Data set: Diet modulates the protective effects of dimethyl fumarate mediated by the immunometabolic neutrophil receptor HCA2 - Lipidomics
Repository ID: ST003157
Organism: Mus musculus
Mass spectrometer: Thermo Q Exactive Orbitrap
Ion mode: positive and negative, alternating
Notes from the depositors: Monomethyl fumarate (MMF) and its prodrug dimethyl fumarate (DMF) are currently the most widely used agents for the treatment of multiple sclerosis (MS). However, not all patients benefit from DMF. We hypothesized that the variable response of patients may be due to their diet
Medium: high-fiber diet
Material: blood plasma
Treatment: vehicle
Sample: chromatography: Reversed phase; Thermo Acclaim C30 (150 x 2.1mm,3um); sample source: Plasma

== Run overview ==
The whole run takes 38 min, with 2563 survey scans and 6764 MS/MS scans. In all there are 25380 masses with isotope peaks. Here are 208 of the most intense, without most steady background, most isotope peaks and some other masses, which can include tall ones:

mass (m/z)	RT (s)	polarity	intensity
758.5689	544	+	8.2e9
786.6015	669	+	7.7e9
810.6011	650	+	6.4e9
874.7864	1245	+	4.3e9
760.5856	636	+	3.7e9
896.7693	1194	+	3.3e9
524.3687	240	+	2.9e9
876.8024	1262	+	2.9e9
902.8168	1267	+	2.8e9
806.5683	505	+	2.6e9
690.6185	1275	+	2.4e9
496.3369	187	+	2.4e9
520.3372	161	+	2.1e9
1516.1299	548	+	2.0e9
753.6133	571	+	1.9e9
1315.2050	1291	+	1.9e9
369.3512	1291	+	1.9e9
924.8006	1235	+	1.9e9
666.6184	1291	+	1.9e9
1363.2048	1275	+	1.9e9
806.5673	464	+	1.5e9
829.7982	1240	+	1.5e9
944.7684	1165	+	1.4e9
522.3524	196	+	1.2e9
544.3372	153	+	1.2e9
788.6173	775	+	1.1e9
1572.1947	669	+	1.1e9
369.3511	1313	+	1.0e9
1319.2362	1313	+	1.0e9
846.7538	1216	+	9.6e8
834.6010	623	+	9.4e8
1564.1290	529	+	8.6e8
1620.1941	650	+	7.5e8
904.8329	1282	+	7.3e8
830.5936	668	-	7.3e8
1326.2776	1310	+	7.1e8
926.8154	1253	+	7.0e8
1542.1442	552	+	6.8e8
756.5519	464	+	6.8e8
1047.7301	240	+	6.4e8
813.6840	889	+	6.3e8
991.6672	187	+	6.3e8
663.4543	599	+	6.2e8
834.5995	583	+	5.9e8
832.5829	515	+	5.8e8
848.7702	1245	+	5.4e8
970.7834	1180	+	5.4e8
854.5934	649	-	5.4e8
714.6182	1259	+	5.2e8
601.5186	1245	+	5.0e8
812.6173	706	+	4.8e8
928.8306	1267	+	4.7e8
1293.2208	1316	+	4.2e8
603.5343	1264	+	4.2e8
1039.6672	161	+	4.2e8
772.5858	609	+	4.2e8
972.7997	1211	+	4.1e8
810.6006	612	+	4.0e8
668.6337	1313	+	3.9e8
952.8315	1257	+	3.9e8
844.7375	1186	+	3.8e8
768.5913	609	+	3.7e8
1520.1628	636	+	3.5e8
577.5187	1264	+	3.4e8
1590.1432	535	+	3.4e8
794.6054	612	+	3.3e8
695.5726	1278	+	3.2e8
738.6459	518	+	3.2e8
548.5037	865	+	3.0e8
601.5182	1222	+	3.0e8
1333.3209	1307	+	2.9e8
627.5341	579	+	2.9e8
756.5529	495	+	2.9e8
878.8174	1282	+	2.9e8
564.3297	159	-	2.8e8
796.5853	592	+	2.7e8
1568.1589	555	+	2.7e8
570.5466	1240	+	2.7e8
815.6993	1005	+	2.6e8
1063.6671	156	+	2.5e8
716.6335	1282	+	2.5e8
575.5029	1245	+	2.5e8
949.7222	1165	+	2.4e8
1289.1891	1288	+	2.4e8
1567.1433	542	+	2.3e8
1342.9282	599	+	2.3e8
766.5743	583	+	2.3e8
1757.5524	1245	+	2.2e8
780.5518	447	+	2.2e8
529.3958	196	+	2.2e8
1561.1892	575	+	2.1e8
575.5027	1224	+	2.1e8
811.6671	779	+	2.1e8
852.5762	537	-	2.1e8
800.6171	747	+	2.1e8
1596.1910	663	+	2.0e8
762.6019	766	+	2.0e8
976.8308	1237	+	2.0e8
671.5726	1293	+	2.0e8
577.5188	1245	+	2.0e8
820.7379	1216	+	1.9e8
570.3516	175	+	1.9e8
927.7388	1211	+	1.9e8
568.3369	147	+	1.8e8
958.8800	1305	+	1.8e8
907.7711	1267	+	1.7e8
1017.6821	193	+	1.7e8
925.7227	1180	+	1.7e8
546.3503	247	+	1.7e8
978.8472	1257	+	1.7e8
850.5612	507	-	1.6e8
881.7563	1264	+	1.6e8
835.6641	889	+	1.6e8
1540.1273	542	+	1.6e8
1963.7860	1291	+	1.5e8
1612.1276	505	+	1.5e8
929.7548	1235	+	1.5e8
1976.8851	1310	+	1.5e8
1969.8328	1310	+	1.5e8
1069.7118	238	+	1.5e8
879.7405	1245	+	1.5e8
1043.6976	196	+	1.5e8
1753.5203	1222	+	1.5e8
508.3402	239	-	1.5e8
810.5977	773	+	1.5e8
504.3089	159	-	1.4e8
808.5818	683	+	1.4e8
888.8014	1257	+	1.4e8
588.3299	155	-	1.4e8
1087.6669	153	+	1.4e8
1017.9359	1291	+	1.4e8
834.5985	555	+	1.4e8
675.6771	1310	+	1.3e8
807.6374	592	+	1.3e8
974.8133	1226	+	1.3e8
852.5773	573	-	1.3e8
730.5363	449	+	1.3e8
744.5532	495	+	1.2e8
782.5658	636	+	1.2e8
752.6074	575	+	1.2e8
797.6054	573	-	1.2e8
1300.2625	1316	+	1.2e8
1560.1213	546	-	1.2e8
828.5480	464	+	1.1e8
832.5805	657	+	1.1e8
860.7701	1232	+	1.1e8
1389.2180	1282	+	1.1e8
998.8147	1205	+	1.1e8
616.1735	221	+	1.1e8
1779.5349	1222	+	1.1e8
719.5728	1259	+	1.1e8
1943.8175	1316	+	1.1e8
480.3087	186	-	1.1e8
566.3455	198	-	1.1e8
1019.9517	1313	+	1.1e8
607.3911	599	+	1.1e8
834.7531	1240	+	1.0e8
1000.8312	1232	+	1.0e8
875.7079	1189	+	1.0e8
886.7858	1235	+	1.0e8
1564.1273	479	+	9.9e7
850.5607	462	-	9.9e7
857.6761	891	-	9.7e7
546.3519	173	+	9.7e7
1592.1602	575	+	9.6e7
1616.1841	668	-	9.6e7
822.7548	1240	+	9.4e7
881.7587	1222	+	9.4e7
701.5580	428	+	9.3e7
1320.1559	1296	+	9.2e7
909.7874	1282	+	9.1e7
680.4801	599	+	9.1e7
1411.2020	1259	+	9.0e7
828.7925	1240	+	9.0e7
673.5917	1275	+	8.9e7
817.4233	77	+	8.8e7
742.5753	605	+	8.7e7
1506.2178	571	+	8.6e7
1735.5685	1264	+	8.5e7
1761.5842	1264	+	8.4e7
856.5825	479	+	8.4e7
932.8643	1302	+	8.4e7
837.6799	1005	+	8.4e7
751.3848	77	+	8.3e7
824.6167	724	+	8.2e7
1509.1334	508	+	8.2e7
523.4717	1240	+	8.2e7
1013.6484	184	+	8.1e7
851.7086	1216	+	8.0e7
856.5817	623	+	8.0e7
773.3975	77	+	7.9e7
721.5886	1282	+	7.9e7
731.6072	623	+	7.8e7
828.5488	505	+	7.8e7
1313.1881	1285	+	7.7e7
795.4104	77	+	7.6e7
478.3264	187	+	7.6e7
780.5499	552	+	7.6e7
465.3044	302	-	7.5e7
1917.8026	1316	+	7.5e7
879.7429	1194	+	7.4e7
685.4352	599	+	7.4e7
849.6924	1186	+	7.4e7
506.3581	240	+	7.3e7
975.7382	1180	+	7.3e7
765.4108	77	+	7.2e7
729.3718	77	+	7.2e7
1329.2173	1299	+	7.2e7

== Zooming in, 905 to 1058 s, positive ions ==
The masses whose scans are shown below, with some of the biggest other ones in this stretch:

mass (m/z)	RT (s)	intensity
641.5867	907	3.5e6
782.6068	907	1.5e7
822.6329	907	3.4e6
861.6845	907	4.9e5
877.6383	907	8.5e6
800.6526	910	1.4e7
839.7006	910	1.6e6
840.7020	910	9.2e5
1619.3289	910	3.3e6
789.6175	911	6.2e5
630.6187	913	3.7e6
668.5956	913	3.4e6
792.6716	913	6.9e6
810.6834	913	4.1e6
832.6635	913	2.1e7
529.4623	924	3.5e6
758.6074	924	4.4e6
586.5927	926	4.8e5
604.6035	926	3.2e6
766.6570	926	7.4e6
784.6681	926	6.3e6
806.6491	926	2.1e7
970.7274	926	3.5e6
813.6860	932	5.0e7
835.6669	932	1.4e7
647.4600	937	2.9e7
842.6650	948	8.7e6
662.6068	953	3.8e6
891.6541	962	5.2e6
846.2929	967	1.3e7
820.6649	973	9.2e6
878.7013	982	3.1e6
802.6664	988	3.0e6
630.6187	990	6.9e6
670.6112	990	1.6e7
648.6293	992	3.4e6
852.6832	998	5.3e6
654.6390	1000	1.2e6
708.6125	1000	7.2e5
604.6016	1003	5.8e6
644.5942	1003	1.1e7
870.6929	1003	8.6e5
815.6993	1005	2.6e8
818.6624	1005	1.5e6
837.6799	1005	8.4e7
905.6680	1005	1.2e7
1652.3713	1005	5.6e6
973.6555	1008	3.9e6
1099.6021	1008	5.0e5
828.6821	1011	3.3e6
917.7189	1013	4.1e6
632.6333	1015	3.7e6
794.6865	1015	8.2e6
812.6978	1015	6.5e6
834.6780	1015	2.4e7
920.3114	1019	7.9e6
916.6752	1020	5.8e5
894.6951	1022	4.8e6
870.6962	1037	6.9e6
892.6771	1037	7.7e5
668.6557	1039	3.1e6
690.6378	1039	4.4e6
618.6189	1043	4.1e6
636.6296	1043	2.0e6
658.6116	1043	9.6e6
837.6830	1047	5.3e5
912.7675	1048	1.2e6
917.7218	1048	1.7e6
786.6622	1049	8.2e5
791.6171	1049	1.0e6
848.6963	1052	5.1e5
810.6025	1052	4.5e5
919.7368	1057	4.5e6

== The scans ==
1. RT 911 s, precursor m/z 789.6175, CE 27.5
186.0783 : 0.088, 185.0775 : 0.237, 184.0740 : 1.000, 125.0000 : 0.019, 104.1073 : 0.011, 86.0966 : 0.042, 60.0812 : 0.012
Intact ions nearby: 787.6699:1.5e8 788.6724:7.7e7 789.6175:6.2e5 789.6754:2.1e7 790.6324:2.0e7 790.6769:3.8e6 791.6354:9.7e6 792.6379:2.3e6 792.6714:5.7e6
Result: Probably PC 36:1, C44H86NO8P, as [M+H]+. What was isolated is the M+1 isotope of that ion. Estimated probability 0.81. The spectrum may be mixed.

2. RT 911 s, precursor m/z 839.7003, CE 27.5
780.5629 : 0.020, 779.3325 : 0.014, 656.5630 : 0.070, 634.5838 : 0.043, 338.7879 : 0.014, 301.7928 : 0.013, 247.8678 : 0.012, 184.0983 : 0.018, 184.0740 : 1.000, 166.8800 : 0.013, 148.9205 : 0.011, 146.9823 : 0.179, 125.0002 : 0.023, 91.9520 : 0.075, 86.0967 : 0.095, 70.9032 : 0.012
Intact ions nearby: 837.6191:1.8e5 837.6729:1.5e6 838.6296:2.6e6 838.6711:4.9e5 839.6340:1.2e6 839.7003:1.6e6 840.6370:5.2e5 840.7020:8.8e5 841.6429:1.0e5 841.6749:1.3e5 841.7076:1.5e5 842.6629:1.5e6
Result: Likely formula C49H95N2O6P ([M+H]+, ion C49H96N2O6P+). Estimated probability 0.81.
Peak assignments:
  86.0967 = C5H12N+
  184.0740 = C5H15NO4P+

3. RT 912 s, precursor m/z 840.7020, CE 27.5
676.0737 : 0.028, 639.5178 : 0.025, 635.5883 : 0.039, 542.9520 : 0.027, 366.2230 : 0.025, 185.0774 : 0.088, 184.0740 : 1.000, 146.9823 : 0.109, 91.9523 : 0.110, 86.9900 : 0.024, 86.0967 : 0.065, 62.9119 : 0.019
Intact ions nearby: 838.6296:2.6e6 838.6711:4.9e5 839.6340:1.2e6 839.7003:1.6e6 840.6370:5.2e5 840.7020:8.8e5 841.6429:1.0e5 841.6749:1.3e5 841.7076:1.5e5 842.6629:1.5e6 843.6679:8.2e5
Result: Probably SM 44:3;O2, C49H95N2O6P, as [M+H]+. What was isolated is the M+1 isotope of that ion. Estimated probability 0.79.

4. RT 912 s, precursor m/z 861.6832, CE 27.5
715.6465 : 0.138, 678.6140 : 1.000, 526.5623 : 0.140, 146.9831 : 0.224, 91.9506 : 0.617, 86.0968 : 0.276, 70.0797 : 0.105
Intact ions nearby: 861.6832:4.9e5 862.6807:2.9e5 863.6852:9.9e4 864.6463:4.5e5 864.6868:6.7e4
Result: Appears at about the same time as scan 2, and the two masses fit one molecule, C49H95N2O6P, as [M+H]+ there and [M+Na]+ here. Probably SM 44:3;O2, C49H95N2O6P, as [M+Na]+. This ion alone may not settle the call. Estimated probability 0.79.
Peak assignments:
  86.0968 = C5H12N+
  146.9831 = C2H5NaO4P+

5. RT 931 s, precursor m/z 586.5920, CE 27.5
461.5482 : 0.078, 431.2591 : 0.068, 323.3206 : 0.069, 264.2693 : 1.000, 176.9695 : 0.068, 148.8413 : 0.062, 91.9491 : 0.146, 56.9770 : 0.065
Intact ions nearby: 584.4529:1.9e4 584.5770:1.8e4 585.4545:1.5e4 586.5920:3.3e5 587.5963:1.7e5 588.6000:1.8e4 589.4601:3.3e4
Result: Best ion formula, uncertain: C40H76NO+. This ion alone may not settle the call. Estimated probability 0.77.
Peak assignments:
  264.2693 = C18H34N+

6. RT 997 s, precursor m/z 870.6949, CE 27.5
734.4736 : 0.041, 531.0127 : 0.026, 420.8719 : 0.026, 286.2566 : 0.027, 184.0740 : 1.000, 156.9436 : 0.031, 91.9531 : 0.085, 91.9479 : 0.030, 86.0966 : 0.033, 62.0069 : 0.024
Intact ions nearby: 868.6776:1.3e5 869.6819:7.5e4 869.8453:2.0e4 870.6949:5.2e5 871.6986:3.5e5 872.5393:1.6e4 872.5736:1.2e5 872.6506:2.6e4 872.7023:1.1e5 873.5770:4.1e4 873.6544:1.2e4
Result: PC 42:2, C50H96NO8P, [M+H]+; phosphatidylcholine by its class-specific fragments.
Peak assignments:
  184.0740 = C5H15NO4P+

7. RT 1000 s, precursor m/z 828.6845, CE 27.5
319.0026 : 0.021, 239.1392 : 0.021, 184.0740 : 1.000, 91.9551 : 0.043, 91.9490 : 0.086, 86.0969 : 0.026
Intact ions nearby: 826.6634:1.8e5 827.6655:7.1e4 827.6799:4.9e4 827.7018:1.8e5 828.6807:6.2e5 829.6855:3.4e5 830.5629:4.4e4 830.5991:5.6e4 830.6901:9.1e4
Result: ether phosphatidylcholine; PC O-40:2; C48H94NO7P; [M+H]+.
Peak assignments:
  184.0740 = C5H15NO4P+

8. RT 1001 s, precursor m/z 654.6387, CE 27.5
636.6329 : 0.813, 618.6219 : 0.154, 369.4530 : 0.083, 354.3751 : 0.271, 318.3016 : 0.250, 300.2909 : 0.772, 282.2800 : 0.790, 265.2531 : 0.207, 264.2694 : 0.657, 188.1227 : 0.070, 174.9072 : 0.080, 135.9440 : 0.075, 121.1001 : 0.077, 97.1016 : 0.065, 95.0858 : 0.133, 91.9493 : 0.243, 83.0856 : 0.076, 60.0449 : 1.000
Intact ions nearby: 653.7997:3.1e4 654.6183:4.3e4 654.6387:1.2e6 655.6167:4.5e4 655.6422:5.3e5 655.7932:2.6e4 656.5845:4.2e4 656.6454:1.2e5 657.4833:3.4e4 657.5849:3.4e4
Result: Likely formula C41H83NO4 ([M+H]+, ion C41H84NO4+). Estimated probability 1.00. Class: Sphingolipids.
Peak assignments:
  60.0449 = C2H6NO+
  83.0856 = C6H11+
  95.0858 = C7H11+
  97.1016 = C7H13+
  264.2694 = C18H34N+
  265.2531 = C18H33O+
  282.2800 = C18H36NO+
  300.2909 = C18H38NO2+
  318.3016 = C18H40NO3+
  354.3751 = C23H48NO+
  618.6219 = C41H80NO2+ loss of 2 H2O
  636.6329 = C41H82NO3+ loss of H2O

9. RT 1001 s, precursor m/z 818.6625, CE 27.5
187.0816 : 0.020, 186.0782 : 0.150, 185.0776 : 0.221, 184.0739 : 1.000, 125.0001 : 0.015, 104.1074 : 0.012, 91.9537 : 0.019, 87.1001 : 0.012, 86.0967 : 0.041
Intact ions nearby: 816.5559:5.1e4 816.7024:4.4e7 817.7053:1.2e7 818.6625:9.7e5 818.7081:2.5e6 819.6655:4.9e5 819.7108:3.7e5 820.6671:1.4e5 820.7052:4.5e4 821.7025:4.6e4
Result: Likely formula C46H92NO8P ([M+H]+, ion C46H93NO8P+). Estimated probability 1.00. Class: Glycerophospholipids.
Peak assignments:
  86.0967 = C5H12N+
  184.0739 = C5H15NO4P+

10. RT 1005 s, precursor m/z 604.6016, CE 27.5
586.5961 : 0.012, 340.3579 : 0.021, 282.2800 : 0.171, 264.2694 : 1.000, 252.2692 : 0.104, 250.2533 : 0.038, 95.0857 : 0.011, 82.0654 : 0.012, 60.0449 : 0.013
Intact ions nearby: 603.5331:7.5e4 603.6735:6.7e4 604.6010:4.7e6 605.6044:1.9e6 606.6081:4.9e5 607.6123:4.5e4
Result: ceramide; Cer 18:1;O2/22:0; C40H79NO3; [M+H-H2O]+. Double-bond positions are not determined.
Peak assignments:
  252.2692 = C17H34N+
  264.2694 = C18H34N+
  282.2800 = C18H36NO+

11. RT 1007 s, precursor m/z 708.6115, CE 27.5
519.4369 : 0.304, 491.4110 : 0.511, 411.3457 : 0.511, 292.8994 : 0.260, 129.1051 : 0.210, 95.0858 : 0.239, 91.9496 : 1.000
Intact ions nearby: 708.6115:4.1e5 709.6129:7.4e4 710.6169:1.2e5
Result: triacylglycerol; TG 40:2; C43H78O6; [M+NH4]+.
Peak assignments:
  95.0858 = C7H11+
  411.3457 = C25H47O4+
  491.4110 = C31H55O4+

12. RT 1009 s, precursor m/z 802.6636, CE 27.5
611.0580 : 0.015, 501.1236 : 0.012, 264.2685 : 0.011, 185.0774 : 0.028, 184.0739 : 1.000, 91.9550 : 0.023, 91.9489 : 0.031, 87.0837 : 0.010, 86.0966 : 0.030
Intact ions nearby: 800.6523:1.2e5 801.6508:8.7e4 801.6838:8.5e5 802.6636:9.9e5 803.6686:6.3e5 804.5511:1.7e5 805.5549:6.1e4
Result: [M+H]+ of PC O-38:1, C46H92NO7P (rule-based lipid annotation). Sum composition; the individual chains are not resolved.
Peak assignments:
  184.0739 = C5H15NO4P+

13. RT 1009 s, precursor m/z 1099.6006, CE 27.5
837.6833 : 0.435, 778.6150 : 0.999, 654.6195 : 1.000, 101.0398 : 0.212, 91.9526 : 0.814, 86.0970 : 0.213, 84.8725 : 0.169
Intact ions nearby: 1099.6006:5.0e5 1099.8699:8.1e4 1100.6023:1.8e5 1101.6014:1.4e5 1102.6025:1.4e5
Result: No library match. No formula scored well. Small ions: 101.0398 C8H5+, 86.0970 C5H12N+. Possible markers: 86.0970 (leucine or isoleucine immonium).

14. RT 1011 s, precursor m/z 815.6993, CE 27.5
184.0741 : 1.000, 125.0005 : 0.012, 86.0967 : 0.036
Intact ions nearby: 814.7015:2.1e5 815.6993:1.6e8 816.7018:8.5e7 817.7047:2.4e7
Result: Lipid SM 42:1;O2 (C47H95N2O6P, [M+H]+); chains and positions are not fixed. Estimated probability 0.91.
Peak assignments:
  184.0741 = C5H15NO4P+

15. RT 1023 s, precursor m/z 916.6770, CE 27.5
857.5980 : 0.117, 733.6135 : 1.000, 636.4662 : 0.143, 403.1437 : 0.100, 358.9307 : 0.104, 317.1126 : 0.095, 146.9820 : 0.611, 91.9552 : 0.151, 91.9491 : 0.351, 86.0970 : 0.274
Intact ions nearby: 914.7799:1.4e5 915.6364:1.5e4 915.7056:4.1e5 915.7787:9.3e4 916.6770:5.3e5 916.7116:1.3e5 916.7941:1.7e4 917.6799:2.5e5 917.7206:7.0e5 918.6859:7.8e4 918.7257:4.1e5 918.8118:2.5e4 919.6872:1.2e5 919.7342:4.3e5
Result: Lipid PC 44:4 (C52H96NO8P, [M+Na]+); chains and positions are not fixed. This ion alone may not settle the call. Estimated probability 0.91.
Peak assignments:
  86.0970 = C5H12N+
  146.9820 = C2H5NaO4P+

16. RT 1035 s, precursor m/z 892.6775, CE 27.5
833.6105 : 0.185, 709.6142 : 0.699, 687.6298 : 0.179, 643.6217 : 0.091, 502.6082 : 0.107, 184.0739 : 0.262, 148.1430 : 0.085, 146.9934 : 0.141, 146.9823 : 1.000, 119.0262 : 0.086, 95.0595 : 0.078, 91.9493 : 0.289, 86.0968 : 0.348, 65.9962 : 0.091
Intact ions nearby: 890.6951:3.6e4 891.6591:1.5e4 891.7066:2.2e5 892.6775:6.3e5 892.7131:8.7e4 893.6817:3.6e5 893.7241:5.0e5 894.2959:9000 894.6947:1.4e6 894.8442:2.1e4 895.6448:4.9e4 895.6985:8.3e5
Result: Likely formula C50H96NO8P ([M+Na]+, ion C50H96NNaO8P+). Estimated probability 0.93. Class: Glycerophospholipids.
Peak assignments:
  65.9962 = CHNNaO+
  86.0968 = C5H12N+
  146.9823 = C2H5NaO4P+
  833.6105 = C47H87NaO8P+ loss of C3H9N

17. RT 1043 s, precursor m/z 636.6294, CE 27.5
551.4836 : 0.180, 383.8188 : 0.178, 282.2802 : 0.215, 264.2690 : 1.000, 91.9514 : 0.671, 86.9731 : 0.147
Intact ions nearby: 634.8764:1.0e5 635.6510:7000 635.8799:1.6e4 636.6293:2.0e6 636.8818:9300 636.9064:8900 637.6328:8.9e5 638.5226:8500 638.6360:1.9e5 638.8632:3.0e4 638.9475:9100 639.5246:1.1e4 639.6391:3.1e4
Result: Level 3: Cer 18:1;O2/23:0 | C41H81NO3 | [M+H]+. Double-bond positions are not determined.
Peak assignments:
  264.2690 = C18H34N+
  282.2802 = C18H36NO+

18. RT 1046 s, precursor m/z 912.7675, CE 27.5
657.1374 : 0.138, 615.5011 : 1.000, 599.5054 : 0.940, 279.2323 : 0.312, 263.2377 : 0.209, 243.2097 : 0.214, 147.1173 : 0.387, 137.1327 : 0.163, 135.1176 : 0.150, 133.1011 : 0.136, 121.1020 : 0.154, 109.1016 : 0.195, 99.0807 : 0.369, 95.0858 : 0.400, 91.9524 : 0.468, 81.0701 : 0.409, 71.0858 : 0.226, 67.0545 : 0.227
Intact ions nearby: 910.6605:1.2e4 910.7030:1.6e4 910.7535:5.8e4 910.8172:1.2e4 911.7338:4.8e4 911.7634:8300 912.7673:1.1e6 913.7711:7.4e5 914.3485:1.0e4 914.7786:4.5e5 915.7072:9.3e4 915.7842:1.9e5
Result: Best ion formula, uncertain: C57H102NO7+.
Peak assignments:
  67.0545 = C5H7+
  71.0858 = C5H11+
  81.0701 = C6H9+
  95.0858 = C7H11+
  99.0807 = C6H11O+
  109.1016 = C8H13+
  121.1020 = C9H13+
  133.1011 = C10H13+
  135.1176 = C10H15+
  137.1327 = C10H17+
  147.1173 = C11H15+
  243.2097 = C18H27+
  263.2377 = C18H31O+
  279.2323 = C18H31O2+
  599.5054 = C39H67O4+
  615.5011 = C39H67O5+

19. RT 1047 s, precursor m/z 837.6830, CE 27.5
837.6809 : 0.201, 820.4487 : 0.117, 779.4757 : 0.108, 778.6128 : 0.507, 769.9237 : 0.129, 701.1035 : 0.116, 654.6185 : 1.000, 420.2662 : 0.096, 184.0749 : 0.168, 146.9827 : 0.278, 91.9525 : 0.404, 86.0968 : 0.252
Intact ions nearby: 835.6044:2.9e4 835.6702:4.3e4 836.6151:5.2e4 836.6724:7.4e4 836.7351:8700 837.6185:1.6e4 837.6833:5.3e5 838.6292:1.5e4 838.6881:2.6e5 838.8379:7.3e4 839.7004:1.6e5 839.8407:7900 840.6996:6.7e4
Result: Probably SM 42:1;O2, C47H95N2O6P, as [M+Na]+. Estimated probability 0.80.
Peak assignments:
  86.0968 = C5H12N+
  146.9827 = C2H5NaO4P+
  778.6128 = C44H86NNaO6P+ loss of C3H9N
  837.6809 = C47H95N2NaO6P+ (precursor)

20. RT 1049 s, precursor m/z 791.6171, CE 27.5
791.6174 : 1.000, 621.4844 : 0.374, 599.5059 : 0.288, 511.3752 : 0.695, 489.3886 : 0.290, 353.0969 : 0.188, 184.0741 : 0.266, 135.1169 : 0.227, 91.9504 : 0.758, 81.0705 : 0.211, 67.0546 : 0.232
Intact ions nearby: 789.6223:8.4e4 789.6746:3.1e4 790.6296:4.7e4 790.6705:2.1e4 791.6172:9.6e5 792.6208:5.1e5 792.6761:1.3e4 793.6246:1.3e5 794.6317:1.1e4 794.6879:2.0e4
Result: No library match. No formula scored well. Small ions: 135.1169 C10H15+, 81.0705 C6H9+, 67.0546 C5H7+.

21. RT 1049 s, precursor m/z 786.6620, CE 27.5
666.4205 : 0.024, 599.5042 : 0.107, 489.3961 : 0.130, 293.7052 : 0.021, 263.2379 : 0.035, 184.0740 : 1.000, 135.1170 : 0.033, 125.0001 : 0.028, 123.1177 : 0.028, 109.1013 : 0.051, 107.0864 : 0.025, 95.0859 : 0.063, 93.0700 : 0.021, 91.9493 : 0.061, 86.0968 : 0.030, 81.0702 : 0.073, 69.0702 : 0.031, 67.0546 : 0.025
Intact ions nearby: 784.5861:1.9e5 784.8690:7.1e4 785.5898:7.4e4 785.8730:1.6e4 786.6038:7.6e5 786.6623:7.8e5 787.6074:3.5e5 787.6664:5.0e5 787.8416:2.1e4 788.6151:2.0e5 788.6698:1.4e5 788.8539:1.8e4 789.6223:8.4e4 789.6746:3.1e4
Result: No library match. No formula scored well. Small ions: 109.1013 C8H13+, 95.0859 C7H11+, 81.0702 C6H9+.

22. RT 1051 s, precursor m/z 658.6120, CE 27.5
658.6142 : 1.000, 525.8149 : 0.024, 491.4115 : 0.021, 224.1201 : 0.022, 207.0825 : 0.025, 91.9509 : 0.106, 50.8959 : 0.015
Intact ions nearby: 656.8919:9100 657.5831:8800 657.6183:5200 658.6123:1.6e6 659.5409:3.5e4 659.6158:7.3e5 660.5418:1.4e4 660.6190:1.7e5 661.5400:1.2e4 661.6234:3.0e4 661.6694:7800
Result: Elutes with scan 17, and together they fit one molecule, C41H81NO3, as [M+H]+ there and [M+Na]+ here. The ion is then C41H81NNaO3+.

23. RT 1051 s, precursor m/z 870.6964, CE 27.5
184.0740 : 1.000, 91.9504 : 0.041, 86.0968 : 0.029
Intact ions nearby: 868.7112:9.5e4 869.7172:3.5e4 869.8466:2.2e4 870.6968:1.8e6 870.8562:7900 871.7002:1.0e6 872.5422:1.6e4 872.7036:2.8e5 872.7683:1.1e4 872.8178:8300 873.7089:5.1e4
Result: This mass peaks at the same time as that of scan 16, and together they fit one molecule, C50H96NO8P, as [M+Na]+ there and [M+H]+ here. Lipid PC 42:2 (C50H96NO8P, [M+H]+); chains and positions are not fixed. Estimated probability 1.00.
Peak assignments:
  184.0740 = C5H15NO4P+

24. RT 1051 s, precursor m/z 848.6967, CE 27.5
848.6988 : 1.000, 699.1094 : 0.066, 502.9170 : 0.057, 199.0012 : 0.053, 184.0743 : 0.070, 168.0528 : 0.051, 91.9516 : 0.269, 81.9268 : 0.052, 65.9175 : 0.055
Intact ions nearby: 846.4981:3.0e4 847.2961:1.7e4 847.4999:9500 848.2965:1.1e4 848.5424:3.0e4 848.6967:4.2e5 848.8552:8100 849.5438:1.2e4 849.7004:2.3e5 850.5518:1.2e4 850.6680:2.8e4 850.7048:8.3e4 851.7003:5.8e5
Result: The ion is C49H95NNaO8+. This ion alone may not settle the call.

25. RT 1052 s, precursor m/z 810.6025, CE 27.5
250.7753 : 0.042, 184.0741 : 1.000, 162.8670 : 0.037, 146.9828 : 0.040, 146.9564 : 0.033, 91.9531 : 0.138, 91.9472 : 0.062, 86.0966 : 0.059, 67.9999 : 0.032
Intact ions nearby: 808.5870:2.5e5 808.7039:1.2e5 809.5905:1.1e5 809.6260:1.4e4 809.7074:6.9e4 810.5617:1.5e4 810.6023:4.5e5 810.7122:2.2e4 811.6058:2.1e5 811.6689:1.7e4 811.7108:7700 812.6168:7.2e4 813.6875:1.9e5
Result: Likely formula C46H84NO8P ([M+H]+, ion C46H85NO8P+). Estimated probability 0.81. Class: Glycerophospholipids. A better scan would help confirm this.
Peak assignments:
  86.0966 = C5H12N+
  184.0741 = C5H15NO4P+

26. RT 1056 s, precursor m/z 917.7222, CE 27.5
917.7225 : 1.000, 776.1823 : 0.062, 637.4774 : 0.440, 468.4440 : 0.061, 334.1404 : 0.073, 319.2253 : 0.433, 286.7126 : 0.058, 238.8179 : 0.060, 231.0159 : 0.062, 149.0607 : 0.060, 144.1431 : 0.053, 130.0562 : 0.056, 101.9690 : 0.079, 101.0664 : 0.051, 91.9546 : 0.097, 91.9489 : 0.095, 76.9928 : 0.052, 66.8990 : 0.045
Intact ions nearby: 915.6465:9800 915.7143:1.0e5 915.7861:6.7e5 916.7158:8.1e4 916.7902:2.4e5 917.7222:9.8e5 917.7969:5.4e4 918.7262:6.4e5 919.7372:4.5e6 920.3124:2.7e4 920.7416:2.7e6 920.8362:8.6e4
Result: Best ion formula, uncertain: C57H98NaO7+.
Peak assignments:
  149.0607 = C9H9O2+
  637.4774 = C39H66NaO5+
  917.7225 = C57H98NaO7+ (precursor)

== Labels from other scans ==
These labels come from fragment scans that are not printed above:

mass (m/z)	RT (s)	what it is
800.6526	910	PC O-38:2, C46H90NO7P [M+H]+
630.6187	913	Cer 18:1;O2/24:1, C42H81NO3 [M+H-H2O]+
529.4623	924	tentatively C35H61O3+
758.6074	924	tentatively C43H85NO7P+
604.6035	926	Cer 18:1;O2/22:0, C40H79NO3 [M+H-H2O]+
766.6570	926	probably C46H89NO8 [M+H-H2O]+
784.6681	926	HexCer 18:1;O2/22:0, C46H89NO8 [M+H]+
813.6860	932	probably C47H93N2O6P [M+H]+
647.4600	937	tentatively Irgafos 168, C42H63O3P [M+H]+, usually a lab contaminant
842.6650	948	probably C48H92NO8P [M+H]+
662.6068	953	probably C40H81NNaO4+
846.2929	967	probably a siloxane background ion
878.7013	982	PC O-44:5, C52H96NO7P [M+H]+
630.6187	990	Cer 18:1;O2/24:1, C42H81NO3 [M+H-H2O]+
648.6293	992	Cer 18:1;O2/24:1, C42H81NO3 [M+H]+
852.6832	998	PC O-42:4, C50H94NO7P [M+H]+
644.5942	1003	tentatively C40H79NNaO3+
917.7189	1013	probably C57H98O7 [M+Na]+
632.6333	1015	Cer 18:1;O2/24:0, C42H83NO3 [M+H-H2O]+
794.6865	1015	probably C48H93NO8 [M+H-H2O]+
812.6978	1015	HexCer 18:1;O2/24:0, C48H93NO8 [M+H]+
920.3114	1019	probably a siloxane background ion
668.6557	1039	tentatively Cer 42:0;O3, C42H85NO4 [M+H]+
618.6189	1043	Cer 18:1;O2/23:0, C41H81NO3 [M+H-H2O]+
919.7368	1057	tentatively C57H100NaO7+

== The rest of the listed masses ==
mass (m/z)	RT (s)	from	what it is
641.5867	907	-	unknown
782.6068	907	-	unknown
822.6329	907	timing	probably [M+Na]+ of the molecule that gives 800.6526 (PC O-38:2)
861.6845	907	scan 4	likely SM 44:3;O2, C49H95N2O6P [M+Na]+
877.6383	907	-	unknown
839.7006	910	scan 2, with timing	probably [M+H]+ of the molecule that gives 861.6845 (likely SM 44:3;O2)
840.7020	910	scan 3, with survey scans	probably an isotope peak of 839.7006
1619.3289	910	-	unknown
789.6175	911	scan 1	perhaps an isotope peak of C44H87NO8P+
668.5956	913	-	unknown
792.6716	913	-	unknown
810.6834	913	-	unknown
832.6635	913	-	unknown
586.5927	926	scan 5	tentatively C40H76NO+
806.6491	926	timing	probably [M+Na]+ of the molecule that gives 784.6681 (HexCer 18:1;O2/22:0)
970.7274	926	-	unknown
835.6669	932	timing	probably [M+Na]+ of the molecule that gives 813.6860 (C47H93N2O6P)
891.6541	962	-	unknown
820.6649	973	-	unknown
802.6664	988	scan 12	PC O-38:1, C46H92NO7P [M+H]+
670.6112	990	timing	probably [M+Na]+ of the molecule that gives 648.6293 (Cer 18:1;O2/24:1)
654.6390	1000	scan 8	probably C41H83NO4 [M+H]+
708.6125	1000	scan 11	TG 40:2, C43H78O6 [M+NH4]+
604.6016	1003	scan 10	Cer 18:1;O2/22:0, C40H79NO3 [M+H-H2O]+
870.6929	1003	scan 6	PC 42:2, C50H96NO8P [M+H]+
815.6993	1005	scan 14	SM 42:1;O2, C47H95N2O6P [M+H]+
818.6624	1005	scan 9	probably C46H92NO8P [M+H]+
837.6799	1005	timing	probably [M+Na]+ of the molecule that gives 815.6993 (SM 42:1;O2)
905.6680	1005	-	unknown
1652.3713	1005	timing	probably [2M+Na]+ of the molecule that gives 815.6993 (SM 42:1;O2)
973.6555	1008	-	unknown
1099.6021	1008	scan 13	unknown
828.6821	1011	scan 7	PC O-40:2, C48H94NO7P [M+H]+
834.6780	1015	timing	probably [M+Na]+ of the molecule that gives 812.6978 (HexCer 18:1;O2/24:0)
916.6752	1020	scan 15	likely PC 44:4, C52H96NO8P [M+Na]+
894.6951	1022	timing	probably [M+H]+ of the molecule that gives 916.6752 (likely PC 44:4)
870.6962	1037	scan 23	PC 42:2, C50H96NO8P [M+H]+
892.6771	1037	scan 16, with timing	probably [M+Na]+ of the molecule that gives 870.6962 (PC 42:2)
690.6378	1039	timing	probably [M+Na]+ of the molecule that gives 668.6557 (tentatively Cer 42:0;O3)
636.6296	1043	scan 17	Cer 18:1;O2/23:0, C41H81NO3 [M+H]+
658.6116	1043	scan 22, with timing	probably [M+Na]+ of the molecule that gives 636.6296 (Cer 18:1;O2/23:0)
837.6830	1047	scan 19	likely SM 42:1;O2, C47H95N2O6P [M+Na]+
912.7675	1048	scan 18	tentatively C57H102NO7+
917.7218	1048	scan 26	tentatively C57H98NaO7+
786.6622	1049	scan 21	unknown
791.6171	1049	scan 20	unknown
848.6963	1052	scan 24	probably C49H95NNaO8+
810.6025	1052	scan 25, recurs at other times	probably C46H84NO8P [M+H]+ (perhaps background, or a peak's tail)

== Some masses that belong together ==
- At 907 s, 2 masses probably come from one molecule, likely SM 44:3;O2 (C49H95N2O6P): 861.6845 [M+Na]+ and 839.7006 [M+H]+.
- At 910 s, 2 masses probably come from one molecule, PC O-38:2 (C46H90NO7P): 800.6526 [M+H]+ and 822.6329 [M+Na]+.
- At 926 s, 2 masses probably come from one molecule, HexCer 18:1;O2/22:0 (C46H89NO8): 784.6681 [M+H]+ and 806.6491 [M+Na]+.
- At 932 s, 2 masses probably come from one molecule, C47H93N2O6P: 813.6860 [M+H]+ and 835.6669 [M+Na]+.
- At 992 s, 2 masses probably come from one molecule, Cer 18:1;O2/24:1 (C42H81NO3): 648.6293 [M+H]+ and 670.6112 [M+Na]+.
- At 1005 s, 3 masses probably come from one molecule, SM 42:1;O2 (C47H95N2O6P): 815.6993 [M+H]+, 837.6799 [M+Na]+ and 1652.3713 [2M+Na]+.
- At 1015 s, 2 masses probably come from one molecule, HexCer 18:1;O2/24:0 (C48H93NO8): 812.6978 [M+H]+ and 834.6780 [M+Na]+.
- At 1020 s, 2 masses probably come from one molecule, likely PC 44:4 (C52H96NO8P): 916.6752 [M+Na]+ and 894.6951 [M+H]+.
- At 1037 s, 2 masses probably come from one molecule, PC 42:2 (C50H96NO8P): 870.6962 [M+H]+ and 892.6771 [M+Na]+.
- At 1039 s, 2 masses probably come from one molecule, tentatively Cer 42:0;O3 (C42H85NO4): 668.6557 [M+H]+ and 690.6378 [M+Na]+.
- At 1043 s, 2 masses probably come from one molecule, Cer 18:1;O2/23:0 (C41H81NO3): 636.6296 [M+H]+ and 658.6116 [M+Na]+.